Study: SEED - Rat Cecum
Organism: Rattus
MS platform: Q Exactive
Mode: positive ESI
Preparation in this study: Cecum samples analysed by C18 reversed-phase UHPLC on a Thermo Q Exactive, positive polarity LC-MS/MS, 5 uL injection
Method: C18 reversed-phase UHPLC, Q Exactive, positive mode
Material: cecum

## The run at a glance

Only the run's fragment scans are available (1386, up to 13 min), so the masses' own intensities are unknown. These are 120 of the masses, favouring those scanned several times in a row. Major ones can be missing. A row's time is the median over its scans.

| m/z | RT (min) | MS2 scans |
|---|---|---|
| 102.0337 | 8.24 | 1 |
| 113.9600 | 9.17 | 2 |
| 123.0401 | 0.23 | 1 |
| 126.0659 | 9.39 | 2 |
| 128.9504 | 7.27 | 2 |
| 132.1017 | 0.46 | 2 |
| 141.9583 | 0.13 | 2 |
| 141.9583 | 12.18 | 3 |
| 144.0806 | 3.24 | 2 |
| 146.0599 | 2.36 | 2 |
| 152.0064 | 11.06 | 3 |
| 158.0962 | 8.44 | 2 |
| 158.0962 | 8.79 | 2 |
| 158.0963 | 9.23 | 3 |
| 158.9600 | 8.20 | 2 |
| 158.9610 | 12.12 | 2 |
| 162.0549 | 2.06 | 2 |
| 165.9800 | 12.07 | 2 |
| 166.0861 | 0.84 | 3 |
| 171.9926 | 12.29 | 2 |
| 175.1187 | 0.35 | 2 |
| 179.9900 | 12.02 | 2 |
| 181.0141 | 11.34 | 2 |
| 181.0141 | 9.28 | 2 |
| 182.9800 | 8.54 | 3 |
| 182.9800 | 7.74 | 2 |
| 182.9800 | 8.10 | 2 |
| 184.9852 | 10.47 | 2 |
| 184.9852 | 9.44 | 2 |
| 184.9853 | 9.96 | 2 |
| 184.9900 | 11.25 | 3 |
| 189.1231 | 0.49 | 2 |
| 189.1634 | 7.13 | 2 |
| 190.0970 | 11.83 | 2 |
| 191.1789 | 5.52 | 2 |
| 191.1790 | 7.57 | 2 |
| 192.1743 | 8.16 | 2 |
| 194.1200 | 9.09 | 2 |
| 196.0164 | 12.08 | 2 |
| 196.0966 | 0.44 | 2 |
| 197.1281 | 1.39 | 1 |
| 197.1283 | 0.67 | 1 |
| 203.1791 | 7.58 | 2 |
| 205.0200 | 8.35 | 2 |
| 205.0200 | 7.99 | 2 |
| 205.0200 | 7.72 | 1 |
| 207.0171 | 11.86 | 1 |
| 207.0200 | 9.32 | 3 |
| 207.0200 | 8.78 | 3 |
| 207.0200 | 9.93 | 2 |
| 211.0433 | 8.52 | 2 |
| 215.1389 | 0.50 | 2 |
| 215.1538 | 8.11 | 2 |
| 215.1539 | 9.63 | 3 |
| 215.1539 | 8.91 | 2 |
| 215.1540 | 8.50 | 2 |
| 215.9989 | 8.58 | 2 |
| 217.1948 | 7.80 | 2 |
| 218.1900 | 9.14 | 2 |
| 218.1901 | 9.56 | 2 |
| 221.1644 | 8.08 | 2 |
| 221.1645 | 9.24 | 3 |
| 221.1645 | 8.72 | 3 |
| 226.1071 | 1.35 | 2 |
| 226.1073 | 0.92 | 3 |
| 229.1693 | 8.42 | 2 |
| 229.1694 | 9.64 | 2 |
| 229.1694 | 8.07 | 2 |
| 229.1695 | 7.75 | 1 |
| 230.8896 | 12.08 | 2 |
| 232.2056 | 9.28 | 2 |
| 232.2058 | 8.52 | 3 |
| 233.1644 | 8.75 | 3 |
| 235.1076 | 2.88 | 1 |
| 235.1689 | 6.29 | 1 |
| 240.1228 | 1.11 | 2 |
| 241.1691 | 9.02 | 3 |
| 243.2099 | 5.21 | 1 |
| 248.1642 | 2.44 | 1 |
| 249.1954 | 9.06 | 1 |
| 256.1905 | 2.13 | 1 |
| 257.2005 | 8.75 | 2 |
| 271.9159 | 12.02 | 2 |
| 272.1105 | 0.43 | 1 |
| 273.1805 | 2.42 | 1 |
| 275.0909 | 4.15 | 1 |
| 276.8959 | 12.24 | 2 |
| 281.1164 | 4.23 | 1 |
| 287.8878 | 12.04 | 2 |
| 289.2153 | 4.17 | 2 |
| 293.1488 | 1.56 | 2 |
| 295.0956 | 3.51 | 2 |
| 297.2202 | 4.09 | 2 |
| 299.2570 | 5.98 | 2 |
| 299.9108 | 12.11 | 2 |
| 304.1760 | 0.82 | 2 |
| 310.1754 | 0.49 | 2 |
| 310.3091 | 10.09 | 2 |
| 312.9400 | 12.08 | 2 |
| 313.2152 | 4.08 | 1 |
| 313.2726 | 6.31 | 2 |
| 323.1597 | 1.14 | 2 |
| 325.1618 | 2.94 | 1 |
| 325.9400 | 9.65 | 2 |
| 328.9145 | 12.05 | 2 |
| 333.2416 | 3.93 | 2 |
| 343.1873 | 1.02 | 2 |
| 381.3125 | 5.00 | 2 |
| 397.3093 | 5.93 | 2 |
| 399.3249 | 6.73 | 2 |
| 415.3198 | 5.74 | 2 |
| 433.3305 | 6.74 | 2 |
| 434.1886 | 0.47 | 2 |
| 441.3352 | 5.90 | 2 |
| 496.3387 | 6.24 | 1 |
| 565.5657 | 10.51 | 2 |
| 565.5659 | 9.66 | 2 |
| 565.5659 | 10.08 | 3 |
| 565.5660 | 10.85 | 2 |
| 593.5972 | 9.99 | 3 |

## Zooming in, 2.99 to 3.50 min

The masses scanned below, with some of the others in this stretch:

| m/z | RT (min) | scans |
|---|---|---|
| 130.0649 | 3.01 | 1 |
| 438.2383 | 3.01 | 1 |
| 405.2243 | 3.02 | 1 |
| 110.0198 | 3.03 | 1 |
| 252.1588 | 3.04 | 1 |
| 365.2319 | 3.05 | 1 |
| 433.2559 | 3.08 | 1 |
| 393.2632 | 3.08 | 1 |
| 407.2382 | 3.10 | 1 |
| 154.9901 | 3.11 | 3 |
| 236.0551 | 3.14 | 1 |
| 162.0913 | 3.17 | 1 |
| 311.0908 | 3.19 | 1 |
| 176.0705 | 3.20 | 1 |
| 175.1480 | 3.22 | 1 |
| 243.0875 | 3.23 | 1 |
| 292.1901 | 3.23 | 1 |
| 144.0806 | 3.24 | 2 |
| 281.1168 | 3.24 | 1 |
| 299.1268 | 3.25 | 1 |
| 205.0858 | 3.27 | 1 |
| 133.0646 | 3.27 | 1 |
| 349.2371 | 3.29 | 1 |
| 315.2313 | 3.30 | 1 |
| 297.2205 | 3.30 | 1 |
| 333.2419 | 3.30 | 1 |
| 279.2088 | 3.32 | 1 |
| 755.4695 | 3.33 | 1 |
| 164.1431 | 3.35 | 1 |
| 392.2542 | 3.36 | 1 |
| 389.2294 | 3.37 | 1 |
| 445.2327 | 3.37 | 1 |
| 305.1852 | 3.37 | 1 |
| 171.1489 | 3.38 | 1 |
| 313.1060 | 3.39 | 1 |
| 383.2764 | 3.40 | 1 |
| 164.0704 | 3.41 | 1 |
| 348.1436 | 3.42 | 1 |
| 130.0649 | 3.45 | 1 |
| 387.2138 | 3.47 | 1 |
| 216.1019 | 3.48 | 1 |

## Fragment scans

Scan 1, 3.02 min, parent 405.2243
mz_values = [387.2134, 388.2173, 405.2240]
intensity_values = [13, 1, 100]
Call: Ion C21H34NaO6+, likely [M+Na]+ of C21H34O6; structure open.
Ranked candidates for C21H34O6 [M+Na]+: Sarcostin, CC(O)C1(O)CCC2(O)C3(O)CC=C4CC(O)CCC4(C)C3CC(O)C12C (0.16) | CC(O)C1(O)CCC2(O)C3CC=C4CC(O)CCC4(C)C3C(O)C2(O)C1C (0.03) | not listed (0.81)
Fragment ions: 387.2134: C21H32NaO5+ | 405.2240: C21H34NaO6+ (precursor)

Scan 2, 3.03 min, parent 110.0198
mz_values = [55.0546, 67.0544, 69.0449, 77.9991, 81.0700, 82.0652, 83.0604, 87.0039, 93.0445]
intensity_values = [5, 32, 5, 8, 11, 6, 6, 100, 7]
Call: Reads as inorganic or metal-containing ion. This scan alone may not settle the call.

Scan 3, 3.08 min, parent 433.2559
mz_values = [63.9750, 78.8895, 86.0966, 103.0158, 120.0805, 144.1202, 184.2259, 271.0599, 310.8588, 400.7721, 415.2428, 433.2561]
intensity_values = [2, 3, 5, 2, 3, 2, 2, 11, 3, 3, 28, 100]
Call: Fragments with one fitting formula: 120.0805 C8H10N+, 86.0966 C5H12N+. Possible markers: 86.0966 (leucine or isoleucine immonium).

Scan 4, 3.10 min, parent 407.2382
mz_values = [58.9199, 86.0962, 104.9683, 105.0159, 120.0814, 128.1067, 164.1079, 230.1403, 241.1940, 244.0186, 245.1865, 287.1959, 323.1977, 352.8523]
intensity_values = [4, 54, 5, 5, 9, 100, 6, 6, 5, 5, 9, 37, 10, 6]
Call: Fragments with one fitting formula: 128.1067 C7H14NO+, 86.0962 C5H12N+. Possible markers: 86.0962 (leucine or isoleucine immonium). Candidate ion formulas, none certain: C18H35N2O8+ 0.27.

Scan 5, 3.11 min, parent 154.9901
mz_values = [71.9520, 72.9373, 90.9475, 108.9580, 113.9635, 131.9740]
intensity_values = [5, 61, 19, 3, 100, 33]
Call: Reads as inorganic or metal-containing ion.

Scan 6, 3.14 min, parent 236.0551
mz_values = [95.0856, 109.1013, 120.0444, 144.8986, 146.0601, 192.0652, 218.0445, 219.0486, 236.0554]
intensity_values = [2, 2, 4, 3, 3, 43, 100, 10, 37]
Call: Ion C11H10NO5+, likely [M+H]+ of C11H9NO5; structure open.
Fragment ions: 192.0652: C10H10NO3+ | 218.0445: C11H8NO4+ | 236.0554: C11H10NO5+ (precursor)

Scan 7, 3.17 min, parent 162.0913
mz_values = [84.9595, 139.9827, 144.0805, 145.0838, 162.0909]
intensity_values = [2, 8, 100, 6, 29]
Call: Likely Indole-3-ethanol, OCCc1c[nH]c2ccccc12 (C10H11NO, [M+H]+).
Ranked candidates for C10H11NO [M+H]+: Indole-3-ethanol, OCCc1c[nH]c2ccccc12 (0.73) | not listed (0.27)
Fragment ions: 144.0805: C10H10N+ | 162.0909: C10H12NO+ (precursor)

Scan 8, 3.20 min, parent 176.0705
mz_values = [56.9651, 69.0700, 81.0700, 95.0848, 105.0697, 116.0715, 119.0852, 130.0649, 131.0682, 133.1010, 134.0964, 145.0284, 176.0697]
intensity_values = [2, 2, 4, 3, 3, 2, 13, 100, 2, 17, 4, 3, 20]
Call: Likely Indole-3-acetic acid, O=C(O)Cc1c[nH]c2ccccc12 (C10H9NO2, [M+H]+).
Ranked candidates for C10H9NO2 [M+H]+: Indole-3-acetic acid, O=C(O)Cc1c[nH]c2ccccc12 (0.75) | not listed (0.25)
Fragment ions: 130.0649: C9H8N+ indolylmethyl (quinolinium) | 176.0697: C10H10NO2+ (precursor)

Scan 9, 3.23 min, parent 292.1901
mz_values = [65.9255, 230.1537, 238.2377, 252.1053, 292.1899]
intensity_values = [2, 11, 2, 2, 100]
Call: Ion C17H26NO3+, likely [M+H]+ of C17H25NO3; structure open.
Fragment ions: 230.1537: C15H20NO+ | 292.1899: C17H26NO3+ (precursor)

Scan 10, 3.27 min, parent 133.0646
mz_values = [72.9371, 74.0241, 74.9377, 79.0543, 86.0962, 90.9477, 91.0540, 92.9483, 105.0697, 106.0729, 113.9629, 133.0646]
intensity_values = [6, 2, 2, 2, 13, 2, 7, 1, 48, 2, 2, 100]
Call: Neutral losses: CO to 105.0697, C2H2O to 91.0540. Fragments with one fitting formula: 105.0697 C8H9+, 91.0540 C7H7+, 86.0962 C5H12N+. Possible markers: 86.0962 (leucine or isoleucine immonium).

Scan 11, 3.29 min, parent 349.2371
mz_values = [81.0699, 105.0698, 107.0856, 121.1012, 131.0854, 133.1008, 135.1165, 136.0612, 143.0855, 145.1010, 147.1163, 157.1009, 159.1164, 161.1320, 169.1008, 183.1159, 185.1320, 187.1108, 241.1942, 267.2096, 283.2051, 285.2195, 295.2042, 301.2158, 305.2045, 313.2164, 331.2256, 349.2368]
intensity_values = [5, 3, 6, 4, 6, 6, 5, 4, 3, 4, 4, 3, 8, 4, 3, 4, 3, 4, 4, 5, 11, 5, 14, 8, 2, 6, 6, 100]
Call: [M+H]+ of C21H32O4; best candidate, uncertain: Alfadolone, CC12CC(=O)C3C(CCC4CC(O)CCC43C)C1CCC2C(=O)CO. Likely class: Steroids and steroid derivatives.
Ranked candidates for C21H32O4 [M+H]+: Alfadolone, CC12CC(=O)C3C(CCC4CC(O)CCC43C)C1CCC2C(=O)CO (0.61) | CC(=O)C1(O)CCC2C3CCC4CC(O)CCC4(C)C3C(=O)CC21C (0.07) | CC12CCCCC1CCC1C2C2CC3(C(O)O2)C(C(=O)CO)CCC13 (0.05) | CC12CCC(O)CC1CCC1C2C(=O)CC2(C)C1CCC(=O)C2(C)O (0.04) | not listed (0.23)
Fragment ions: 81.0699: C6H9+ | 105.0698: C8H9+ | 107.0856: C8H11+ | 121.1012: C9H13+ | 131.0854: C10H11+ | 133.1008: C10H13+ | 135.1165: C10H15+ | 143.0855: C11H11+ | 145.1010: C11H13+ | 147.1163: C11H15+ | 157.1009: C12H13+ | 159.1164: C12H15+ | 161.1320: C12H17+ | 169.1008: C13H13+ | 183.1159: C14H15+ | 185.1320: C14H17+ | 187.1108: C13H15O+ | 241.1942: C18H25+ | 267.2096: C20H27+ | 283.2051: C20H27O+ | 295.2042: C21H27O+ | 301.2158: C20H29O2+ | 313.2164: C21H29O2+ | 331.2256: C21H31O3+ | 349.2368: C21H33O4+ (precursor)

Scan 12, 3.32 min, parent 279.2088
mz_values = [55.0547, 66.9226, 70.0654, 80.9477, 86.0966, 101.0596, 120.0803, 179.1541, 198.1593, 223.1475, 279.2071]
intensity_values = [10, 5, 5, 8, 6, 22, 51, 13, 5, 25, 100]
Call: Neutral losses: C4H8 to 223.1475. Fragments with one fitting formula: 86.0966 C5H12N+, 70.0654 C4H8N+, 55.0547 C4H7+.

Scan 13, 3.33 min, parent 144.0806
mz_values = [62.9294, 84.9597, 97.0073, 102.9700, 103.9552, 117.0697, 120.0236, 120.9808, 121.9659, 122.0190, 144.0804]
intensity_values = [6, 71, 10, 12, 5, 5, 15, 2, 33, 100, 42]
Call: Composition C10H10N+; not identified further. May be an in-source fragment. Some main peaks are unassigned, so the spectrum may be mixed.

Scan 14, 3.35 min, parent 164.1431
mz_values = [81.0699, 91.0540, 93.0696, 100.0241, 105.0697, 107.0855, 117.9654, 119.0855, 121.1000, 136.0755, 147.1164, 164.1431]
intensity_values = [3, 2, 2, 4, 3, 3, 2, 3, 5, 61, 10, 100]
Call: Composition C11H18N+; not identified further.

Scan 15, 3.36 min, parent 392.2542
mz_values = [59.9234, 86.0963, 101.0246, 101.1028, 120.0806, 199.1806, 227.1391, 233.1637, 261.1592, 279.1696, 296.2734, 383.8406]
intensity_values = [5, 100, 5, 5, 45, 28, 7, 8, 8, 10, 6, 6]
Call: Tentatively Leu-Leu-Phe, CC(C)CC(N)C(=O)NC(CC(C)C)C(=O)NC(Cc1ccccc1)C(=O)O or a related isomer (C21H33N3O4, [M+H]+).
Ranked candidates for C21H33N3O4 [M+H]+: Leu-Leu-Phe, CC(C)CC(N)C(=O)NC(CC(C)C)C(=O)NC(Cc1ccccc1)C(=O)O (0.21) | Ile-Leu-Phe, CCC(C)C(N)C(=O)NC(CC(C)C)C(=O)NC(Cc1ccccc1)C(=O)O (0.05) | Leu-Ile-Phe, CCC(C)C(NC(=O)C(N)CC(C)C)C(=O)NC(Cc1ccccc1)C(=O)O (0.05) | Ile-Ile-Phe, CCC(C)C(N)C(=O)NC(C(=O)NC(Cc1ccccc1)C(=O)O)C(C)CC (0.04) | not listed (0.65)
Fragment ions: 86.0963: C5H12N+ | 120.0806: C8H10N+ | 199.1806: C11H23N2O+ | 227.1391: C11H19N2O3+ | 233.1637: C14H21N2O+ | 261.1592: C15H21N2O2+ | 279.1696: C15H23N2O3+

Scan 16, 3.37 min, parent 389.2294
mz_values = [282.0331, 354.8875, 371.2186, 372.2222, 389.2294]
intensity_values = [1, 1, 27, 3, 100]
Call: Tentatively Arbaprostil, CCCCCC(C)(O)C=CC1C(O)CC(=O)C1CC=CCCCC(=O)O or a related isomer (C21H34O5, [M+Na]+).
Ranked candidates for C21H34O5 [M+Na]+: Arbaprostil, CCCCCC(C)(O)C=CC1C(O)CC(=O)C1CC=CCCCC(=O)O (0.48) | 15(R)-15-methyl Prostaglandin D2, CCCCCC(C)(O)C=CC1C(=O)CC(O)C1CC=CCCCC(=O)O (0.07) | CCCCC(C)C(O)C=CC1C(O)CC(=O)C1CC=CCCCC(=O)O (0.05) | not listed (0.40)
Fragment ions: 371.2186: C21H32NaO4+ | 389.2294: C21H34NaO5+ (precursor)

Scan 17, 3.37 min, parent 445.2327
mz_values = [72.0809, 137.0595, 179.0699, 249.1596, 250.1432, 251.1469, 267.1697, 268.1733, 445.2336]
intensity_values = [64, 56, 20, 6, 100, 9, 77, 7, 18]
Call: [M+H]+ of C24H32N2O6; best candidate, uncertain: JBIR-94, COc1cc(CCC(=O)NCCCCNC(=O)CCc2ccc(O)c(OC)c2)ccc1O.
Ranked candidates for C24H32N2O6 [M+H]+: JBIR-94, COc1cc(CCC(=O)NCCCCNC(=O)CCc2ccc(O)c(OC)c2)ccc1O (0.70) | not listed (0.30)
Fragment ions: 72.0809: C4H10N+ | 137.0595: C8H9O2+ | 179.0699: C10H11O3+ | 249.1596: C14H21N2O2+ | 250.1432: C14H20NO3+ | 267.1697: C14H23N2O3+ | 445.2336: C24H33N2O6+ (precursor)

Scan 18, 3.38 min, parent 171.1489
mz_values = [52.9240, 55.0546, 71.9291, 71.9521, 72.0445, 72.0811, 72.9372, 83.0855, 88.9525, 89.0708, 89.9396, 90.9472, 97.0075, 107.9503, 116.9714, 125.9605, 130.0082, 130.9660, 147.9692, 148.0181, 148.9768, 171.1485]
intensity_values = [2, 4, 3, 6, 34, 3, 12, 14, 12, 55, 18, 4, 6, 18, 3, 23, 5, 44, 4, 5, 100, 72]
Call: Ion formula probably C9H19N2O+. Some main peaks are unassigned, so the spectrum may be mixed.

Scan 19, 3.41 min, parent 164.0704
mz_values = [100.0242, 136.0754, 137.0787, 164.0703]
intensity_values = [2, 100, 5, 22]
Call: Composition C9H10NO2+; not identified further. This scan alone may not settle the call.
Fragment ions: 136.0754: C8H10NO+ | 164.0703: C9H10NO2+ (precursor)

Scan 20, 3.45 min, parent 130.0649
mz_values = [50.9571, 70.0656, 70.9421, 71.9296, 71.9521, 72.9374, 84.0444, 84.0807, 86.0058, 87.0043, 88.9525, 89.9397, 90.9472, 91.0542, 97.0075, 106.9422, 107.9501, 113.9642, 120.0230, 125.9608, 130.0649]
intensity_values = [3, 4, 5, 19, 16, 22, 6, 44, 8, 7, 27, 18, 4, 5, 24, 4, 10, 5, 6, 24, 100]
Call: Composition C9H8N+; not identified further. This ion alone may not settle the call. Some main peaks are unassigned, so the spectrum may be mixed.

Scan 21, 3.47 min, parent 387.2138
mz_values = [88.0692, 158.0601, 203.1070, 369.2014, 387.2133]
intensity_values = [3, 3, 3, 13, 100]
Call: Ion formula probably C21H32NaO5+.

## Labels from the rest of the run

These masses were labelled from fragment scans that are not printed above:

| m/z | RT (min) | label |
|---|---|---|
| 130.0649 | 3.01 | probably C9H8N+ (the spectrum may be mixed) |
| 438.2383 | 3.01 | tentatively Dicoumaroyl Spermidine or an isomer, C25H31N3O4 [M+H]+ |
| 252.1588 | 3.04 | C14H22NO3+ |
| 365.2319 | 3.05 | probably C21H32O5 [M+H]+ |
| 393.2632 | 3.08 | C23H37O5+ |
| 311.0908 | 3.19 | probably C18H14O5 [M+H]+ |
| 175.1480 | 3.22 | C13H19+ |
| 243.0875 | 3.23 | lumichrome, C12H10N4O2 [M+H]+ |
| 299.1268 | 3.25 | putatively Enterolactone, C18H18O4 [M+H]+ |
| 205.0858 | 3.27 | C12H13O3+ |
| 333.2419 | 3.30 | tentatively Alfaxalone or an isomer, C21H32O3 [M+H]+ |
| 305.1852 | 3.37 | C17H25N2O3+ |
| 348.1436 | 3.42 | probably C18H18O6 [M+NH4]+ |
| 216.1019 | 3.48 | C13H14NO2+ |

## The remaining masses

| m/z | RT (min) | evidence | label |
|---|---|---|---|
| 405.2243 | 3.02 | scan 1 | probably C21H34O6 [M+Na]+ |
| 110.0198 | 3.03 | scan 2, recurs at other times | probably an inorganic or metal-containing ion (perhaps background, or a peak's tail) |
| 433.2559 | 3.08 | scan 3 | no label |
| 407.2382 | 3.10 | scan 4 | no label |
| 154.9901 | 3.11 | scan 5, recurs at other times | probably an inorganic or metal-containing ion (perhaps background, or a peak's tail) |
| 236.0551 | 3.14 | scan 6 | probably C11H9NO5 [M+H]+ |
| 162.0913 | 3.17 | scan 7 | likely Indole-3-ethanol, C10H11NO [M+H]+ |
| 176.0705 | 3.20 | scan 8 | likely Indole-3-acetic acid, C10H9NO2 [M+H]+ |
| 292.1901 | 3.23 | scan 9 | probably C17H25NO3 [M+H]+ |
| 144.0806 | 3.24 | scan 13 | probably C10H10N+ (the spectrum may be mixed) |
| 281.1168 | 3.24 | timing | probably [M+H-H2O]+ of the molecule that gives 299.1268 (putatively Enterolactone) |
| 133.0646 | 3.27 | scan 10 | no label |
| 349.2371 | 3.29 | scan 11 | tentatively Alfadolone, C21H32O4 [M+H]+ |
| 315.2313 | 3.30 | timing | probably [M+H-H2O]+ of the molecule that gives 333.2419 (tentatively Alfaxalone or an isomer) |
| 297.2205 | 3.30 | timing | probably [M+H-2H2O]+ of the molecule that gives 333.2419 (tentatively Alfaxalone or an isomer) |
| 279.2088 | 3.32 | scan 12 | no label |
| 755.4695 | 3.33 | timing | probably [2M+Na]+ of the molecule that gives 389.2294 (tentatively Arbaprostil or an isomer) |
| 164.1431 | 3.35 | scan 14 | probably C11H18N+ |
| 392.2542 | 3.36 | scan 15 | tentatively Leu-Leu-Phe or an isomer, C21H33N3O4 [M+H]+ |
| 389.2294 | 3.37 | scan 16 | tentatively Arbaprostil or an isomer, C21H34O5 [M+Na]+ |
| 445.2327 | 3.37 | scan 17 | tentatively JBIR-94, C24H32N2O6 [M+H]+ |
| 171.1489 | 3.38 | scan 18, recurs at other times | tentatively C9H19N2O+ (the spectrum may be mixed) (perhaps background, or a peak's tail) |
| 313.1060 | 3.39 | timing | probably [M+H-H2O]+ of the molecule that gives 348.1436 (C18H18O6) |
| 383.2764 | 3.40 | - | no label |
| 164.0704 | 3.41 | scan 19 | probably C9H10NO2+ |
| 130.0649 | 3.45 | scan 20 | probably C9H8N+ (the spectrum may be mixed) |
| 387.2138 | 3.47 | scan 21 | tentatively C21H32NaO5+ |

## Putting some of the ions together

- At 3.25 min, 2 masses probably come from one molecule, putatively Enterolactone (C18H18O4): 299.1268 [M+H]+ and 281.1168 [M+H-H2O]+.
- At 3.30 min, 3 masses probably come from one molecule, tentatively Alfaxalone or an isomer (C21H32O3): 333.2419 [M+H]+, 315.2313 [M+H-H2O]+ and 297.2205 [M+H-2H2O]+.
- At 3.37 min, 2 masses probably come from one molecule, tentatively Arbaprostil or an isomer (C21H34O5): 389.2294 [M+Na]+ and 755.4695 [2M+Na]+.
- At 3.42 min, 2 masses probably come from one molecule, C18H18O6: 348.1436 [M+NH4]+ and 313.1060 [M+H-H2O]+.